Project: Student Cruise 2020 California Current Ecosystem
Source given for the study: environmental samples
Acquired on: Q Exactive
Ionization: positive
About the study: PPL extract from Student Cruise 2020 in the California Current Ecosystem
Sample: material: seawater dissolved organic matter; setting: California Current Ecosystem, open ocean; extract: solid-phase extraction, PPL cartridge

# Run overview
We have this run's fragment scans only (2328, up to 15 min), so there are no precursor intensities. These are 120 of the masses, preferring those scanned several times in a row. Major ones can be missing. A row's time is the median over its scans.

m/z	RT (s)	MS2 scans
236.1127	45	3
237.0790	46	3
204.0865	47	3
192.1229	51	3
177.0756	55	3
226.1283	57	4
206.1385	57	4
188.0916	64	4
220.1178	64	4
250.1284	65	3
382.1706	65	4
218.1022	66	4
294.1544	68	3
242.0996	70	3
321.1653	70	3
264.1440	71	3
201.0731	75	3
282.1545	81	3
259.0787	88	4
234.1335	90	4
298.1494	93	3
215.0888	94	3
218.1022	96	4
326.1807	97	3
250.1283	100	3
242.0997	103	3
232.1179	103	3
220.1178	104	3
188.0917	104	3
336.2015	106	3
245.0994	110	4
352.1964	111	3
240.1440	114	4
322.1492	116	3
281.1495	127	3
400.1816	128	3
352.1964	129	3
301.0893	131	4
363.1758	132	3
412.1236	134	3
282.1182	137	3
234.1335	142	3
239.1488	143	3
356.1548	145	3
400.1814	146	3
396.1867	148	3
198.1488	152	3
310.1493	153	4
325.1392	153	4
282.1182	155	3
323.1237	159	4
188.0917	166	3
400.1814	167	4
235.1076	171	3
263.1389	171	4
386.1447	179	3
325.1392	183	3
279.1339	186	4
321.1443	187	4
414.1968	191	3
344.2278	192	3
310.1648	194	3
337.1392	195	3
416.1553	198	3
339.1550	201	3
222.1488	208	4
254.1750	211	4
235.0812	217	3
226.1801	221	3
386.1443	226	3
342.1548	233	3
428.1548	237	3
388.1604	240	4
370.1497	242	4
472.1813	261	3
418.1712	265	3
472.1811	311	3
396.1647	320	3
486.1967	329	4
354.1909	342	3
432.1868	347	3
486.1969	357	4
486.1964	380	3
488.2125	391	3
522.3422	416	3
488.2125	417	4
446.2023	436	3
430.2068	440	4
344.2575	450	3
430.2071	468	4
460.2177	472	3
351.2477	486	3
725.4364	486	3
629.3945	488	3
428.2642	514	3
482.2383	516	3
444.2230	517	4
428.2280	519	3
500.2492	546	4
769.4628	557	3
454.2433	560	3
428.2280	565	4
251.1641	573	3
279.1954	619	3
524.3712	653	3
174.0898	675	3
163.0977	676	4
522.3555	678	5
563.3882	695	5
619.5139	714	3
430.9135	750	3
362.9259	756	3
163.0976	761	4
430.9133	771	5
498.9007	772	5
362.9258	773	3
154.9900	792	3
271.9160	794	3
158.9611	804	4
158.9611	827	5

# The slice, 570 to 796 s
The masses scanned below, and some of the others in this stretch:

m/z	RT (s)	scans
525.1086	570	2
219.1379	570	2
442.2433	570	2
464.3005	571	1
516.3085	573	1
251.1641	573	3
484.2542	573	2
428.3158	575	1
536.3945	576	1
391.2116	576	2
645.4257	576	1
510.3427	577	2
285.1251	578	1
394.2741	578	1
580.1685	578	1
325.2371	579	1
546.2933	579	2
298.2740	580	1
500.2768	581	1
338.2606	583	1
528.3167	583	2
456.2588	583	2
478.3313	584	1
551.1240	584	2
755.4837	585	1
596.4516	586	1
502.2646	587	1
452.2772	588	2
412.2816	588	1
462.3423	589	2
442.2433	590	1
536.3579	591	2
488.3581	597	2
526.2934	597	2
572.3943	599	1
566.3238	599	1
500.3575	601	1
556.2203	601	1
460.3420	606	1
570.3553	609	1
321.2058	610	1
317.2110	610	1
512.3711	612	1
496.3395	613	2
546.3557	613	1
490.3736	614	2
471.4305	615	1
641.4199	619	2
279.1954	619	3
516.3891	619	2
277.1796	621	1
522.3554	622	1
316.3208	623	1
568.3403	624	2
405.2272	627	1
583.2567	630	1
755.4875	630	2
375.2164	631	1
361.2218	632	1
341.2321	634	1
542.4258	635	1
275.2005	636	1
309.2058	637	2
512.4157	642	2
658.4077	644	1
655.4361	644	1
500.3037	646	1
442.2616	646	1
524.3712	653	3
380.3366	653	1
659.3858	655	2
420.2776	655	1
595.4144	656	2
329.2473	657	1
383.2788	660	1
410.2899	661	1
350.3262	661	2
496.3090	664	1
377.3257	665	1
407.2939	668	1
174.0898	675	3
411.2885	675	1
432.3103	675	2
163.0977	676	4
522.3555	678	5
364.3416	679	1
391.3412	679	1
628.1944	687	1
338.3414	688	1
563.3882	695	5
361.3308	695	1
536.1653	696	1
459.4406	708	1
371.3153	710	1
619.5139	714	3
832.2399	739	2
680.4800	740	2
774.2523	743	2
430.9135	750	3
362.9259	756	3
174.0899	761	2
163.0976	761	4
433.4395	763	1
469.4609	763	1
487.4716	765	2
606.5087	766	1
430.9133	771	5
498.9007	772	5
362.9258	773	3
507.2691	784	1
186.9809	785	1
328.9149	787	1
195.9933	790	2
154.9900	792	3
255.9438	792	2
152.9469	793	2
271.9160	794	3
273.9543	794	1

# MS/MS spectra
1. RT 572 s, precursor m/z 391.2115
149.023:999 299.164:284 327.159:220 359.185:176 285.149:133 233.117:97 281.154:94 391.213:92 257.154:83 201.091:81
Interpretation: Likely formula C22H30O6 ([M+H]+, ion C22H31O6+).
Peak assignments:
  m/z 149.023 C8H5O3+
  m/z 201.091 C13H13O2+
  m/z 233.117 C14H17O3+
  m/z 257.154 C17H21O2+
  m/z 281.154 C19H21O2+
  m/z 285.149 C18H21O3+
  m/z 299.164 C19H23O3+ (loss of C3H8O3)
  m/z 391.213 C22H31O6+ (precursor)

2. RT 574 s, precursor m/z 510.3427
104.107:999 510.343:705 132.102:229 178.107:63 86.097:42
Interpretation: [M+H]+ of C28H47NO7; probably LDGCC 18:4, CCC=CCC=CCC=CCC=CCCCCC(=O)OCC(O)COC(OCC[N+](C)(C)C)C(=O)[O-] or a near isomer.
Peak assignments:
  m/z 86.097 C5H12N+
  m/z 104.107 C5H14NO+
  m/z 132.102 C6H14NO2+
  m/z 178.107 C7H16NO4+
  m/z 510.343 C28H48NO7+ (precursor)

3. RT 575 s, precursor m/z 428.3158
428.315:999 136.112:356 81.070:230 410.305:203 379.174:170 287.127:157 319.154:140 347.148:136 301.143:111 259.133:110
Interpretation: The ion is C27H42NO3+.
Peak assignments:
  m/z 81.070 C6H9+
  m/z 136.112 C9H14N+
  m/z 259.133 C16H19O3+
  m/z 428.315 C27H42NO3+ (precursor)

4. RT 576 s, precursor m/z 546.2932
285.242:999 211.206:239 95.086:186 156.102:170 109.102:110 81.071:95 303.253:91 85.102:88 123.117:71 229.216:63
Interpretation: A weak lead: SQMG 14:0, C23H44O11S, [M+NH4]+.
Peak assignments:
  m/z 81.071 C6H9+
  m/z 85.102 C6H13+
  m/z 95.086 C7H11+
  m/z 109.102 C8H13+
  m/z 123.117 C9H15+
  m/z 156.102 C8H14NO2+
  m/z 211.206 C14H27O+
  m/z 229.216 C14H29O2+
  m/z 285.242 C17H33O3+

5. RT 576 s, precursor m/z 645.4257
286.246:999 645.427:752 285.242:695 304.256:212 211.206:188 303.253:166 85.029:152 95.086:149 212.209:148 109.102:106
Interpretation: Fragments with one fitting formula: 109.102 C8H13+, 95.086 C7H11+, 85.029 C4H5O2+. No formula scored well. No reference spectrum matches.

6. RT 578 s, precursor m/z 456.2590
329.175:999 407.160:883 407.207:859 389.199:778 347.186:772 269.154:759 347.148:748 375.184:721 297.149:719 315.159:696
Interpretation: The ion is C23H38NO8+.
Peak assignments:
  m/z 329.175 C20H25O4+
  m/z 347.186 C20H27O5+
  m/z 407.207 C22H31O7+

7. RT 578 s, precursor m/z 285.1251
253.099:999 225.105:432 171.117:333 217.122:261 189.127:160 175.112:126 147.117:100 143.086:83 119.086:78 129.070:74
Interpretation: Ion formula probably C15H22ClO3+.
Peak assignments:
  m/z 119.086 C9H11+
  m/z 129.070 C10H9+
  m/z 143.086 C11H11+
  m/z 147.117 C11H15+
  m/z 171.117 C13H15+
  m/z 175.112 C12H15O+
  m/z 189.127 C13H17O+ (loss of C2H5ClO2)
  m/z 217.122 C14H17O2+
  m/z 225.105 C13H18ClO+ (loss of C2H4O2)
  m/z 253.099 C14H18ClO2+ (loss of CH4O)

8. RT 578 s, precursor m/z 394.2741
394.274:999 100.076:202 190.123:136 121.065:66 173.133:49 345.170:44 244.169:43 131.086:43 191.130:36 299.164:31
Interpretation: Ion formula probably C26H36NO2+. Another ion of the same compound would help confirm this.
Peak assignments:
  m/z 100.076 C5H10NO+
  m/z 121.065 C8H9O+
  m/z 131.086 C10H11+
  m/z 173.133 C13H17+
  m/z 190.123 C12H16NO+
  m/z 191.130 C12H17NO+•
  m/z 244.169 C16H22NO+
  m/z 394.274 C26H36NO2+ (precursor)

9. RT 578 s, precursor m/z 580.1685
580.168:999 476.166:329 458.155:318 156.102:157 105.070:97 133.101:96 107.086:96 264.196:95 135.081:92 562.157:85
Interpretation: Fragments with one fitting formula: 135.081 C9H11O+, 133.101 C10H13+, 107.086 C8H11+, 105.070 C8H9+. No formula scored well. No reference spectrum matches.

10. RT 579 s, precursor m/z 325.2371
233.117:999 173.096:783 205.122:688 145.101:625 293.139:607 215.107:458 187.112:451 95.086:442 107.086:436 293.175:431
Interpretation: The ion is C19H33O4+. This scan alone may not settle the call.
Peak assignments:
  m/z 95.086 C7H11+
  m/z 107.086 C8H11+
  m/z 145.101 C11H13+
  m/z 173.096 C12H13O+

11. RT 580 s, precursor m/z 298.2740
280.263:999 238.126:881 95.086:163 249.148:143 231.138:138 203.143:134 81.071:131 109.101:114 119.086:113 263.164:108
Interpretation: Likely formula C18H35NO2 ([M+H]+, ion C18H36NO2+).
Peak assignments:
  m/z 81.071 C6H9+
  m/z 95.086 C7H11+
  m/z 109.101 C8H13+
  m/z 119.086 C9H11+
  m/z 280.263 C18H34NO+ (loss of H2O)

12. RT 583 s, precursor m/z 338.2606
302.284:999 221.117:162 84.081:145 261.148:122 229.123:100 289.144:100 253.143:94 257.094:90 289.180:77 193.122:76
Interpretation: Precursor loses HCl to 302.284. Fragments with one fitting formula: 84.081 C5H10N+. No formula scored well. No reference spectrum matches.

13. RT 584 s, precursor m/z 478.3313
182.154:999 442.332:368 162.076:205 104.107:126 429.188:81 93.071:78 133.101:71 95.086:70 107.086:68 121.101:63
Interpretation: Candidate ion formulas, none certain: C31H44NO3+, score 0.76. If C31H44NO3+: fragments: 182.154 C11H20NO+, 133.101 C10H13+, 121.101 C9H13+, 107.086 C8H11+, 104.107 C5H14NO+, 95.086 C7H11+, 93.071 C7H9+. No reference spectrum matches.

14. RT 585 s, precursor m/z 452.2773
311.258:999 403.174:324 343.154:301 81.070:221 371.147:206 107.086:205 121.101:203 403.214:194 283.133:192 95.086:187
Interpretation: Fragments are those of a lysophosphatidylethanolamine. Mass fits LPE 16:1, C21H42NO7P, as [M+H]+.
Peak assignments:
  m/z 81.070 C6H9+
  m/z 95.086 C7H11+
  m/z 107.086 C8H11+
  m/z 121.101 C9H13+

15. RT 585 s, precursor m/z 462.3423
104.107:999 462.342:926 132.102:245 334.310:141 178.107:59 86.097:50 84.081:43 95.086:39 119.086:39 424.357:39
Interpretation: [M+H]+ of C24H47NO7; a weak lead is LDGCC 14:0, CCCCCCCCCCCCCC(=O)OCC(O)COC(OCC[N+](C)(C)C)C(=O)[O-] or something close to it.
Possible structures for C24H47NO7 [M+H]+ (probability):
  43% LDGCC 14:0, CCCCCCCCCCCCCC(=O)OCC(O)COC(OCC[N+](C)(C)C)C(=O)[O-]
  57% none of these
Peak assignments:
  m/z 84.081 C5H10N+
  m/z 86.097 C5H12N+
  m/z 104.107 C5H14NO+
  m/z 132.102 C6H14NO2+
  m/z 178.107 C7H16NO4+
  m/z 462.342 C24H48NO7+ (precursor)

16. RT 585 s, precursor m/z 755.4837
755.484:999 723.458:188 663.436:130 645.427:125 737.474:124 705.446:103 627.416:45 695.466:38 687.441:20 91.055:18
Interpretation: Precursor loses C2H4O2 to 695.466. Candidate ion formulas, none certain: C43H67N2O9+, score 0.77. The first would be C43H66N2O9 as [M+H]+. If C43H67N2O9+: fragment formulas: 737.474 C43H65N2O8+, 723.458 C42H63N2O8+, 695.466 C41H63N2O7+, 645.427 C40H57N2O5+, 627.416 C40H55N2O4+, 91.055 C7H7+. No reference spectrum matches.

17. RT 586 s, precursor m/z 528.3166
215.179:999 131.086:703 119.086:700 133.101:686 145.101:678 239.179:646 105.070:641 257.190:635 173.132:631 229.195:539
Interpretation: Ion formula probably C27H46NO9+.
Peak assignments:
  m/z 105.070 C8H9+
  m/z 119.086 C9H11+
  m/z 131.086 C10H11+
  m/z 133.101 C10H13+
  m/z 145.101 C11H13+
  m/z 173.132 C13H17+
  m/z 215.179 C16H23+
  m/z 229.195 C17H25+
  m/z 239.179 C18H23+
  m/z 257.190 C18H25O+

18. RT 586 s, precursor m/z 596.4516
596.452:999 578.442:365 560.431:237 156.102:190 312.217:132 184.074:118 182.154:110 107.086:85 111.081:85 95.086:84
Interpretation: C34H62NO7+ fits the precursor's mass; [M+H]+ of C34H61NO7. Structure not assigned.
Peak assignments:
  m/z 95.086 C7H11+
  m/z 107.086 C8H11+
  m/z 111.081 C7H11O+
  m/z 156.102 C8H14NO2+
  m/z 182.154 C11H20NO+
  m/z 312.217 C17H30NO4+
  m/z 560.431 C34H58NO5+ (loss of 2 H2O)
  m/z 578.442 C34H60NO6+ (loss of H2O)
  m/z 596.452 C34H62NO7+ (precursor)

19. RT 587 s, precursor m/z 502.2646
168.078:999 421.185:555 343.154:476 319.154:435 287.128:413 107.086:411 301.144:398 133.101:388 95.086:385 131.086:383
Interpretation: Ion formula probably C24H40NO10+.
Possible structures for C24H36O10 [M+NH4]+ (probability):
  13% Plantaricin BN, O=C(O)CCC1(CCC(=O)O)CCCCCCCCC(CCC(=O)O)(CCC(=O)O)C(=O)C1=O
  87% none of these
Peak assignments:
  m/z 95.086 C7H11+
  m/z 107.086 C8H11+
  m/z 131.086 C10H11+
  m/z 133.101 C10H13+
  m/z 168.078 C9H12O3+•

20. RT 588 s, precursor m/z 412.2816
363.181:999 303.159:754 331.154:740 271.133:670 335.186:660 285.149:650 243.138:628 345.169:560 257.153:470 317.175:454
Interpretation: No formula scored well. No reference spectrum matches.

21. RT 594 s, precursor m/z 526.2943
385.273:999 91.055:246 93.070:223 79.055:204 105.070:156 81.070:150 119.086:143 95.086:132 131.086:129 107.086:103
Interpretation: Lipid: LPE 22:6 (C27H44NO7P, [M+H]+).
Peak assignments:
  m/z 79.055 C6H7+
  m/z 81.070 C6H9+
  m/z 91.055 C7H7+
  m/z 93.070 C7H9+
  m/z 95.086 C7H11+
  m/z 105.070 C8H9+
  m/z 107.086 C8H11+
  m/z 119.086 C9H11+
  m/z 131.086 C10H11+

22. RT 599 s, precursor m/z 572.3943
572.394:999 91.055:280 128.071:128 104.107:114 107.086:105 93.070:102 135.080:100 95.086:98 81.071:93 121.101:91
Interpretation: The ion is C34H54NO6+.
Peak assignments:
  m/z 81.071 C6H9+
  m/z 91.055 C7H7+
  m/z 93.070 C7H9+
  m/z 95.086 C7H11+
  m/z 104.107 C5H14NO+
  m/z 107.086 C8H11+
  m/z 121.101 C9H13+
  m/z 128.071 C6H10NO2+
  m/z 135.080 C9H11O+
  m/z 572.394 C34H54NO6+ (precursor)

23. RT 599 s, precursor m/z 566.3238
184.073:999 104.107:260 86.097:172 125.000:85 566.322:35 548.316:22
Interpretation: Ion formula probably C30H49NO7P+.
Peak assignments:
  m/z 86.097 C5H12N+
  m/z 104.107 C5H14NO+
  m/z 125.000 C2H6O4P+
  m/z 184.073 C5H15NO4P+
  m/z 566.322 C30H49NO7P+ (precursor)

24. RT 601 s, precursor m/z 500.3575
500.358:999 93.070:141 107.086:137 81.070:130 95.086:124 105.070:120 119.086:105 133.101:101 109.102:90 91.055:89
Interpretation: The ion is C27H50NO7+.
Peak assignments:
  m/z 81.070 C6H9+
  m/z 91.055 C7H7+
  m/z 93.070 C7H9+
  m/z 95.086 C7H11+
  m/z 105.070 C8H9+
  m/z 107.086 C8H11+
  m/z 109.102 C8H13+
  m/z 119.086 C9H11+
  m/z 133.101 C10H13+
  m/z 500.358 C27H50NO7+ (precursor)

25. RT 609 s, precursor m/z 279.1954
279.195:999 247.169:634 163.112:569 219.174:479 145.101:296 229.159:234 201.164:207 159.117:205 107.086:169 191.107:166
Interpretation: The ion is C17H27O3+.
Peak assignments:
  m/z 107.086 C8H11+
  m/z 145.101 C11H13+
  m/z 159.117 C12H15+
  m/z 163.112 C11H15O+
  m/z 191.107 C12H15O2+ (loss of C5H12O)
  m/z 201.164 C15H21+ (loss of C2H6O3)
  m/z 219.174 C15H23O+ (loss of C2H4O2)
  m/z 229.159 C16H21O+
  m/z 247.169 C16H23O2+ (loss of CH4O)
  m/z 279.195 C17H27O3+ (precursor)

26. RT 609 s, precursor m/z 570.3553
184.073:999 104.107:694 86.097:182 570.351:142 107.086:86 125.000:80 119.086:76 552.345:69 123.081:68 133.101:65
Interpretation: lysophosphatidylcholine; LPC 22:5; C30H52NO7P; [M+H]+. The chain is known only by its carbons and double bonds.
Peak assignments:
  m/z 86.097 C5H12N+
  m/z 104.107 C5H14NO+
  m/z 107.086 C8H11+
  m/z 119.086 C9H11+
  m/z 123.081 C8H11O+
  m/z 125.000 C2H6O4P+
  m/z 133.101 C10H13+
  m/z 184.073 C5H15NO4P+
  m/z 552.345 C30H51NO6P+ (loss of H2O)
  m/z 570.351 C30H53NO7P+ (precursor)

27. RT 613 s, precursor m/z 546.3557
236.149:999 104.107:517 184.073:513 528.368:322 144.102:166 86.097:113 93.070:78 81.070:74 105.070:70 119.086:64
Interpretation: Level 3: LPC 20:3 | C28H52NO7P | [M+H]+.
Peak assignments:
  m/z 81.070 C6H9+
  m/z 86.097 C5H12N+
  m/z 93.070 C7H9+
  m/z 104.107 C5H14NO+
  m/z 105.070 C8H9+
  m/z 119.086 C9H11+
  m/z 144.102 C7H14NO2+
  m/z 184.073 C5H15NO4P+

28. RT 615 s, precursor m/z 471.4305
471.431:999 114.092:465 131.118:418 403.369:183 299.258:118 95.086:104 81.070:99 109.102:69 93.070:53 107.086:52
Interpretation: Likely formula C31H54N2O ([M+H]+, ion C31H55N2O+). Likely class: Prenol lipids.
Possible structures for C31H54N2O [M+H]+ (probability):
  10% CC(=O)NCCCCN(CC=C(C)C)CC=C(C)CCC=C(C)CCC=C(C)CCC=C(C)C (in silico)
  90% none of these
Peak assignments:
  m/z 81.070 C6H9+
  m/z 93.070 C7H9+
  m/z 95.086 C7H11+
  m/z 107.086 C8H11+
  m/z 109.102 C8H13+
  m/z 114.092 C6H12NO+
  m/z 131.118 C6H15N2O+
  m/z 403.369 C26H47N2O+ (loss of C5H8)
  m/z 471.431 C31H55N2O+ (precursor)

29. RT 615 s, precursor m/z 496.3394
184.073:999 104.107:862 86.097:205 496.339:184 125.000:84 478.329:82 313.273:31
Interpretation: LPC 16:0, C24H50NO7P, [M+H]+; lysophosphatidylcholine by its class-specific fragments. The spectrum gives chain length, not branching or attachment site.
Peak assignments:
  m/z 86.097 C5H12N+
  m/z 104.107 C5H14NO+
  m/z 125.000 C2H6O4P+
  m/z 184.073 C5H15NO4P+
  m/z 496.339 C24H51NO7P+ (precursor)

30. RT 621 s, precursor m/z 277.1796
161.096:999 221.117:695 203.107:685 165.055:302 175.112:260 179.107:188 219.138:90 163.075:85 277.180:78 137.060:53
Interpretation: The ion is C17H25O3+.
Possible structures for C17H24O3 [M+H]+ (probability):
  10% CC(C)(C)C1=CC(=CC(=O)CO)C=C(C(C)(C)C)C1=O
  90% none of these
Peak assignments:
  m/z 137.060 C8H9O2+
  m/z 161.096 C11H13O+
  m/z 163.075 C10H11O2+
  m/z 165.055 C9H9O3+
  m/z 175.112 C12H15O+
  m/z 179.107 C11H15O2+ (loss of C6H10O)
  m/z 203.107 C13H15O2+ (loss of C4H10O)
  m/z 219.138 C14H19O2+ (loss of C3H6O)
  m/z 221.117 C13H17O3+ (loss of C4H8)
  m/z 277.180 C17H25O3+ (precursor)

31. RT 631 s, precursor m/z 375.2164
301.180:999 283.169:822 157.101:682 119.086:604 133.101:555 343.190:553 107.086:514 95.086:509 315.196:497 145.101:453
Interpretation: The ion is C22H31O5+.
Peak assignments:
  m/z 95.086 C7H11+
  m/z 107.086 C8H11+
  m/z 119.086 C9H11+
  m/z 133.101 C10H13+
  m/z 145.101 C11H13+
  m/z 157.101 C12H13+
  m/z 315.196 C20H27O3+ (loss of C2H4O2)

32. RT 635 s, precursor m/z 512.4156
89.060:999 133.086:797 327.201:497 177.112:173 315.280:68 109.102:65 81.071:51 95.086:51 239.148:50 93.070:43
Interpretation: Likely formula C26H54O8 ([M+NH4]+, ion C26H58NO8+).
Peak assignments:
  m/z 81.071 C6H9+
  m/z 89.060 C4H9O2+
  m/z 93.070 C7H9+
  m/z 95.086 C7H11+
  m/z 109.102 C8H13+
  m/z 133.086 C6H13O3+
  m/z 177.112 C8H17O4+
  m/z 327.201 C14H31O8+

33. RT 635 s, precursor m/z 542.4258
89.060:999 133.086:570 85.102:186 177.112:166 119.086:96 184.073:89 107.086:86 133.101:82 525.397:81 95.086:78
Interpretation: Likely formula C27H56O9 ([M+NH4]+, ion C27H60NO9+).
Possible structures for C27H56O9 [M+NH4]+ (probability):
  52% CCCCCCCCCCCOCCOCCOCCOCCOCCOCCOCCOCCO
  48% none of these
Peak assignments:
  m/z 85.102 C6H13+
  m/z 89.060 C4H9O2+
  m/z 95.086 C7H11+
  m/z 107.086 C8H11+
  m/z 119.086 C9H11+
  m/z 133.086 C6H13O3+
  m/z 133.101 C10H13+
  m/z 177.112 C8H17O4+

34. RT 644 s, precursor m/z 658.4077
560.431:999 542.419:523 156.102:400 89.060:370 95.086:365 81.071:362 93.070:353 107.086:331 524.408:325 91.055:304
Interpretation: Ion formula probably C34H61NO9P+.
Peak assignments:
  m/z 81.071 C6H9+
  m/z 91.055 C7H7+
  m/z 93.070 C7H9+
  m/z 95.086 C7H11+
  m/z 107.086 C8H11+
  m/z 156.102 C8H14NO2+
  m/z 560.431 C34H58NO5+ (loss of H3PO4)

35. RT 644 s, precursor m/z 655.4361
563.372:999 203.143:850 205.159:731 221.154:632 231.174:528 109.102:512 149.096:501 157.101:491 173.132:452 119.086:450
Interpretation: Ion formula probably C43H59O5+.
Peak assignments:
  m/z 109.102 C8H13+
  m/z 119.086 C9H11+
  m/z 149.096 C10H13O+
  m/z 157.101 C12H13+
  m/z 173.132 C13H17+
  m/z 203.143 C14H19O+
  m/z 205.159 C14H21O+
  m/z 221.154 C14H21O2+
  m/z 231.174 C16H23O+

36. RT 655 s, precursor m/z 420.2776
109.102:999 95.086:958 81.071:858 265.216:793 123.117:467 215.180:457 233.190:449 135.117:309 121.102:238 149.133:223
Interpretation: Likely formula C21H38O5S ([M+NH4]+, ion C21H42NO5S+).
Peak assignments:
  m/z 81.071 C6H9+
  m/z 95.086 C7H11+
  m/z 109.102 C8H13+
  m/z 121.102 C9H13+
  m/z 123.117 C9H15+
  m/z 135.117 C10H15+
  m/z 149.133 C11H17+
  m/z 215.180 C16H23+
  m/z 265.216 C17H29O2+

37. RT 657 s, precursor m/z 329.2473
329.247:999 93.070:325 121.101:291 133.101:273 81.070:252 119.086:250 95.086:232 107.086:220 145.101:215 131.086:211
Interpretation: The ion is C22H33O2+. Likely class: Fatty Acyls.
Peak assignments:
  m/z 81.070 C6H9+
  m/z 93.070 C7H9+
  m/z 95.086 C7H11+
  m/z 107.086 C8H11+
  m/z 119.086 C9H11+
  m/z 121.101 C9H13+
  m/z 131.086 C10H11+
  m/z 133.101 C10H13+
  m/z 145.101 C11H13+
  m/z 329.247 C22H33O2+ (precursor)

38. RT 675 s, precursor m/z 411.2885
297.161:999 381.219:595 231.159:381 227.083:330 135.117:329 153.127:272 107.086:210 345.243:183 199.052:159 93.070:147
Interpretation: Fragments with one fitting formula: 153.127 C10H17O+, 135.117 C10H15+, 107.086 C8H11+, 93.070 C7H9+. No formula scored well. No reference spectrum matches.

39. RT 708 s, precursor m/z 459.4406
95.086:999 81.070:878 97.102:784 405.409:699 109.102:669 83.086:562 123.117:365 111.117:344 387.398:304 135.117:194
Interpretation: Likely formula C28H58O4 ([M+H]+, ion C28H59O4+). Likely class: Fatty Acyls.
Possible structures for C28H58O4 [M+H]+ (probability):
  44% octacosane-1,3,25,27-tetrol, CC(O)CC(O)CCCCCCCCCCCCCCCCCCCCCC(O)CCO
  3% OCCCC(O)CCCCCCCCCCCCCCCCCCCCCC(O)CCO (in silico)
  53% none of these
Peak assignments:
  m/z 81.070 C6H9+
  m/z 83.086 C6H11+
  m/z 95.086 C7H11+
  m/z 97.102 C7H13+
  m/z 109.102 C8H13+
  m/z 111.117 C8H15+
  m/z 123.117 C9H15+
  m/z 135.117 C10H15+

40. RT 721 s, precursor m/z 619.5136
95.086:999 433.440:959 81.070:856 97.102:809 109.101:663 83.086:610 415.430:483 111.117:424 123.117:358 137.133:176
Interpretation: Likely formula C35H70O8 ([M+H]+, ion C35H71O8+).
Peak assignments:
  m/z 81.070 C6H9+
  m/z 83.086 C6H11+
  m/z 95.086 C7H11+
  m/z 97.102 C7H13+
  m/z 109.101 C8H13+
  m/z 111.117 C8H15+
  m/z 123.117 C9H15+
  m/z 137.133 C10H17+

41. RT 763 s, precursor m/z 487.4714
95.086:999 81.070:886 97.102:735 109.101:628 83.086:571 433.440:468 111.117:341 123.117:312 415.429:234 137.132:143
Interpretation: [M+H]+ of C30H62O4; a weak lead is triacontane-1,3,27,29-tetrol, CC(O)CC(O)CCCCCCCCCCCCCCCCCCCCCCCC(O)CCO or something close to it.
Possible structures for C30H62O4 [M+H]+ (probability):
  15% triacontane-1,3,27,29-tetrol, CC(O)CC(O)CCCCCCCCCCCCCCCCCCCCCCCC(O)CCO
  85% none of these
Peak assignments:
  m/z 81.070 C6H9+
  m/z 83.086 C6H11+
  m/z 95.086 C7H11+
  m/z 97.102 C7H13+
  m/z 109.101 C8H13+
  m/z 111.117 C8H15+
  m/z 123.117 C9H15+
  m/z 137.132 C10H17+

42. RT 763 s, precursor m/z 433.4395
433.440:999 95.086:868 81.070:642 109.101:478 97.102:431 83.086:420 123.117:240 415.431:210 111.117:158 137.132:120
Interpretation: The ion is C30H57O+.
Peak assignments:
  m/z 81.070 C6H9+
  m/z 83.086 C6H11+
  m/z 95.086 C7H11+
  m/z 97.102 C7H13+
  m/z 109.101 C8H13+
  m/z 111.117 C8H15+
  m/z 123.117 C9H15+
  m/z 137.132 C10H17+
  m/z 415.431 C30H55+ (loss of H2O)
  m/z 433.440 C30H57O+ (precursor)

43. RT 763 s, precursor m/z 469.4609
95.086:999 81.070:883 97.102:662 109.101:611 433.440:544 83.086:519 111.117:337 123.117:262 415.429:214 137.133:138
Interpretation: Comes out with scan 41, and the two masses fit one molecule, C30H62O4, as [M+H]+ there and [M+H-H2O]+ here. The ion is then C30H61O3+.
Peak assignments:
  m/z 81.070 C6H9+
  m/z 83.086 C6H11+
  m/z 95.086 C7H11+
  m/z 97.102 C7H13+
  m/z 109.101 C8H13+
  m/z 111.117 C8H15+
  m/z 123.117 C9H15+
  m/z 137.133 C10H17+
  m/z 433.440 C30H57O+ (loss of 2 H2O)

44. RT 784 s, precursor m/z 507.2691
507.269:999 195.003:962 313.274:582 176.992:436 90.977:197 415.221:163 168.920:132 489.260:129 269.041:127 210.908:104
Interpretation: Likely the lipid LPG 16:0 (C22H45O9P, [M+Na]+).
Peak assignments:
  m/z 176.992 C3H7NaO5P+
  m/z 195.003 C3H9NaO6P+
  m/z 269.041 C6H15NaO8P+
  m/z 313.274 C19H37O3+
  m/z 489.260 C22H43NaO8P+ (loss of H2O)
  m/z 507.269 C22H45NaO9P+ (precursor)

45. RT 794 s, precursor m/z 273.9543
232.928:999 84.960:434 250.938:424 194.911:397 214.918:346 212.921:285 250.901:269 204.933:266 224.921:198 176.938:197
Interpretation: Reads as inorganic or metal-containing ion.

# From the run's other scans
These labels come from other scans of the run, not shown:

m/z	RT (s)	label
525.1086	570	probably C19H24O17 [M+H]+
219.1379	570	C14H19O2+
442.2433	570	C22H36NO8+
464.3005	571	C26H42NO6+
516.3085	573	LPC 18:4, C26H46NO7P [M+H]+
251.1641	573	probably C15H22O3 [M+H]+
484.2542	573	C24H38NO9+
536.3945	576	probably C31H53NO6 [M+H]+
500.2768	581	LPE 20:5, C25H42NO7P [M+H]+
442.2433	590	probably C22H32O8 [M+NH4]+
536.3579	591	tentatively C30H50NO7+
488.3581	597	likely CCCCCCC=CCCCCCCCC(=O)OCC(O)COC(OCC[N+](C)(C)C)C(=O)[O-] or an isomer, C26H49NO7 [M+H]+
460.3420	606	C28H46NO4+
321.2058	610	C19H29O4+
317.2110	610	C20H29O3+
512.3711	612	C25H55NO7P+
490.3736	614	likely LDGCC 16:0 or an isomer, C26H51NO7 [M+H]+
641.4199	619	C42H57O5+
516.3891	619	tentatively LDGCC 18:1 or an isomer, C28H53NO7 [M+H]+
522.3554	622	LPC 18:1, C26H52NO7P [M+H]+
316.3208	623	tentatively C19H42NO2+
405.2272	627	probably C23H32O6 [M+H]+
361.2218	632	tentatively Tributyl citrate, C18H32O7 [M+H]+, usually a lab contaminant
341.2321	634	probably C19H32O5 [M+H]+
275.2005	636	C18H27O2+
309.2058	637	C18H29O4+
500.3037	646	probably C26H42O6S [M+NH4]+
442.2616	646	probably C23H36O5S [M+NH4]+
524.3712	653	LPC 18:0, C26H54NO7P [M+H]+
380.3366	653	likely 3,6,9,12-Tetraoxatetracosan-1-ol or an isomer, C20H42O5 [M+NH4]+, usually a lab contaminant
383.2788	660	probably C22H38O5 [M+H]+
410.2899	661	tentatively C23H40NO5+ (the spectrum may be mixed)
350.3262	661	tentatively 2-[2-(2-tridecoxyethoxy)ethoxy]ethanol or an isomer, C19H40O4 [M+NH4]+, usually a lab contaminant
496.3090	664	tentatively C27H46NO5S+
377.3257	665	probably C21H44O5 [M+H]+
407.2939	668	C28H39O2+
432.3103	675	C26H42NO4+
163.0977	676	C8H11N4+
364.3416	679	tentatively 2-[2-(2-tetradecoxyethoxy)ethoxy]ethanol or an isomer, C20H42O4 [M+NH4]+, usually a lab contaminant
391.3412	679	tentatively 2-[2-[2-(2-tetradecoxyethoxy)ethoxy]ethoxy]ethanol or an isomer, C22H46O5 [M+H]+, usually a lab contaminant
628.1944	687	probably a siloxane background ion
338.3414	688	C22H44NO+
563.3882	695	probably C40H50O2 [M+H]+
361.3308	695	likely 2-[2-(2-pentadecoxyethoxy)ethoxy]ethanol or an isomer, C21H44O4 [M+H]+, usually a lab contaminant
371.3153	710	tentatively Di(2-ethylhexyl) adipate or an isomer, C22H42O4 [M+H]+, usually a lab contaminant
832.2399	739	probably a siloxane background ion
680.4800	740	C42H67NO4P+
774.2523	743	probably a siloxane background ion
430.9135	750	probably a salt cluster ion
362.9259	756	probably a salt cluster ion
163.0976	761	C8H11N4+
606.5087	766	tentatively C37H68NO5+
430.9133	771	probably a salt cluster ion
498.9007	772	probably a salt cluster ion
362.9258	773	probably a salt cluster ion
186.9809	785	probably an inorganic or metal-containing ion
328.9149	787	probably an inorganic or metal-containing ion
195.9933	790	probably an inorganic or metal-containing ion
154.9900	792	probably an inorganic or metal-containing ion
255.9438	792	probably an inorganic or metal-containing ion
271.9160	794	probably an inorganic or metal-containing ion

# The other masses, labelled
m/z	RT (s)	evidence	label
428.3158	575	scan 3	C27H42NO3+
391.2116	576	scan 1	probably C22H30O6 [M+H]+
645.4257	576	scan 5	unknown
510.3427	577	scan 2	likely LDGCC 18:4 or an isomer, C28H47NO7 [M+H]+
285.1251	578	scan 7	tentatively C15H22ClO3+
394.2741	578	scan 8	tentatively C26H36NO2+
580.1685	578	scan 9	unknown
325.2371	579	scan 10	probably C19H33O4+
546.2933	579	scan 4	tentatively SQMG 14:0, C23H44O11S [M+NH4]+
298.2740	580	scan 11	probably C18H35NO2 [M+H]+
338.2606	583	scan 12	unknown
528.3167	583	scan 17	tentatively C27H46NO9+
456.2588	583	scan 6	C23H38NO8+
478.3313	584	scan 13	unknown
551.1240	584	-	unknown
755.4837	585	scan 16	unknown
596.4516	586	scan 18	probably C34H61NO7 [M+H]+
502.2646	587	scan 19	tentatively C24H40NO10+
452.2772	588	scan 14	LPE 16:1, C21H42NO7P [M+H]+
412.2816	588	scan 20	unknown
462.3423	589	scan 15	tentatively LDGCC 14:0 or an isomer, C24H47NO7 [M+H]+
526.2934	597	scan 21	LPE 22:6, C27H44NO7P [M+H]+
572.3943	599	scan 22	C34H54NO6+
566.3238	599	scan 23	tentatively C30H49NO7P+
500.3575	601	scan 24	C27H50NO7+
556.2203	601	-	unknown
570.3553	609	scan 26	LPC 22:5, C30H52NO7P [M+H]+
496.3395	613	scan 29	LPC 16:0, C24H50NO7P [M+H]+
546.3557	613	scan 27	LPC 20:3, C28H52NO7P [M+H]+
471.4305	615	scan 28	probably C31H54N2O [M+H]+
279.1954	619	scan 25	C17H27O3+
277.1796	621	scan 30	C17H25O3+
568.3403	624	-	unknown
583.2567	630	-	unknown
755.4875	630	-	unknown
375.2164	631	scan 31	C22H31O5+
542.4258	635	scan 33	probably C27H56O9 [M+NH4]+
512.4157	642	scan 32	probably C26H54O8 [M+NH4]+, in a PEG-type series, so probably a contaminant
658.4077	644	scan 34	tentatively C34H61NO9P+
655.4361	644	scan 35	tentatively C43H59O5+
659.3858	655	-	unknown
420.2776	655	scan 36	probably C21H38O5S [M+NH4]+
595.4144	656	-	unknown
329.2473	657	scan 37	C22H33O2+
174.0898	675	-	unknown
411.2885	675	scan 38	unknown
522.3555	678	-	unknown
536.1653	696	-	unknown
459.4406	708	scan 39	probably C28H58O4 [M+H]+
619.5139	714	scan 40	probably C35H70O8 [M+H]+
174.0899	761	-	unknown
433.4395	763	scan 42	C30H57O+
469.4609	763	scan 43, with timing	probably [M+H-H2O]+ of the molecule that gives 487.4716 (tentatively triacontane-1,3,27,29-tetrol or an isomer)
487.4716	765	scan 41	tentatively triacontane-1,3,27,29-tetrol or an isomer, C30H62O4 [M+H]+
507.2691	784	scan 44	likely LPG 16:0, C22H45O9P [M+Na]+
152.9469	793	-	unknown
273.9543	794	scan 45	probably an inorganic or metal-containing ion

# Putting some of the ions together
- At 765 s, 2 masses probably come from one molecule, tentatively triacontane-1,3,27,29-tetrol or an isomer (C30H62O4): 487.4716 [M+H]+ and 469.4609 [M+H-H2O]+.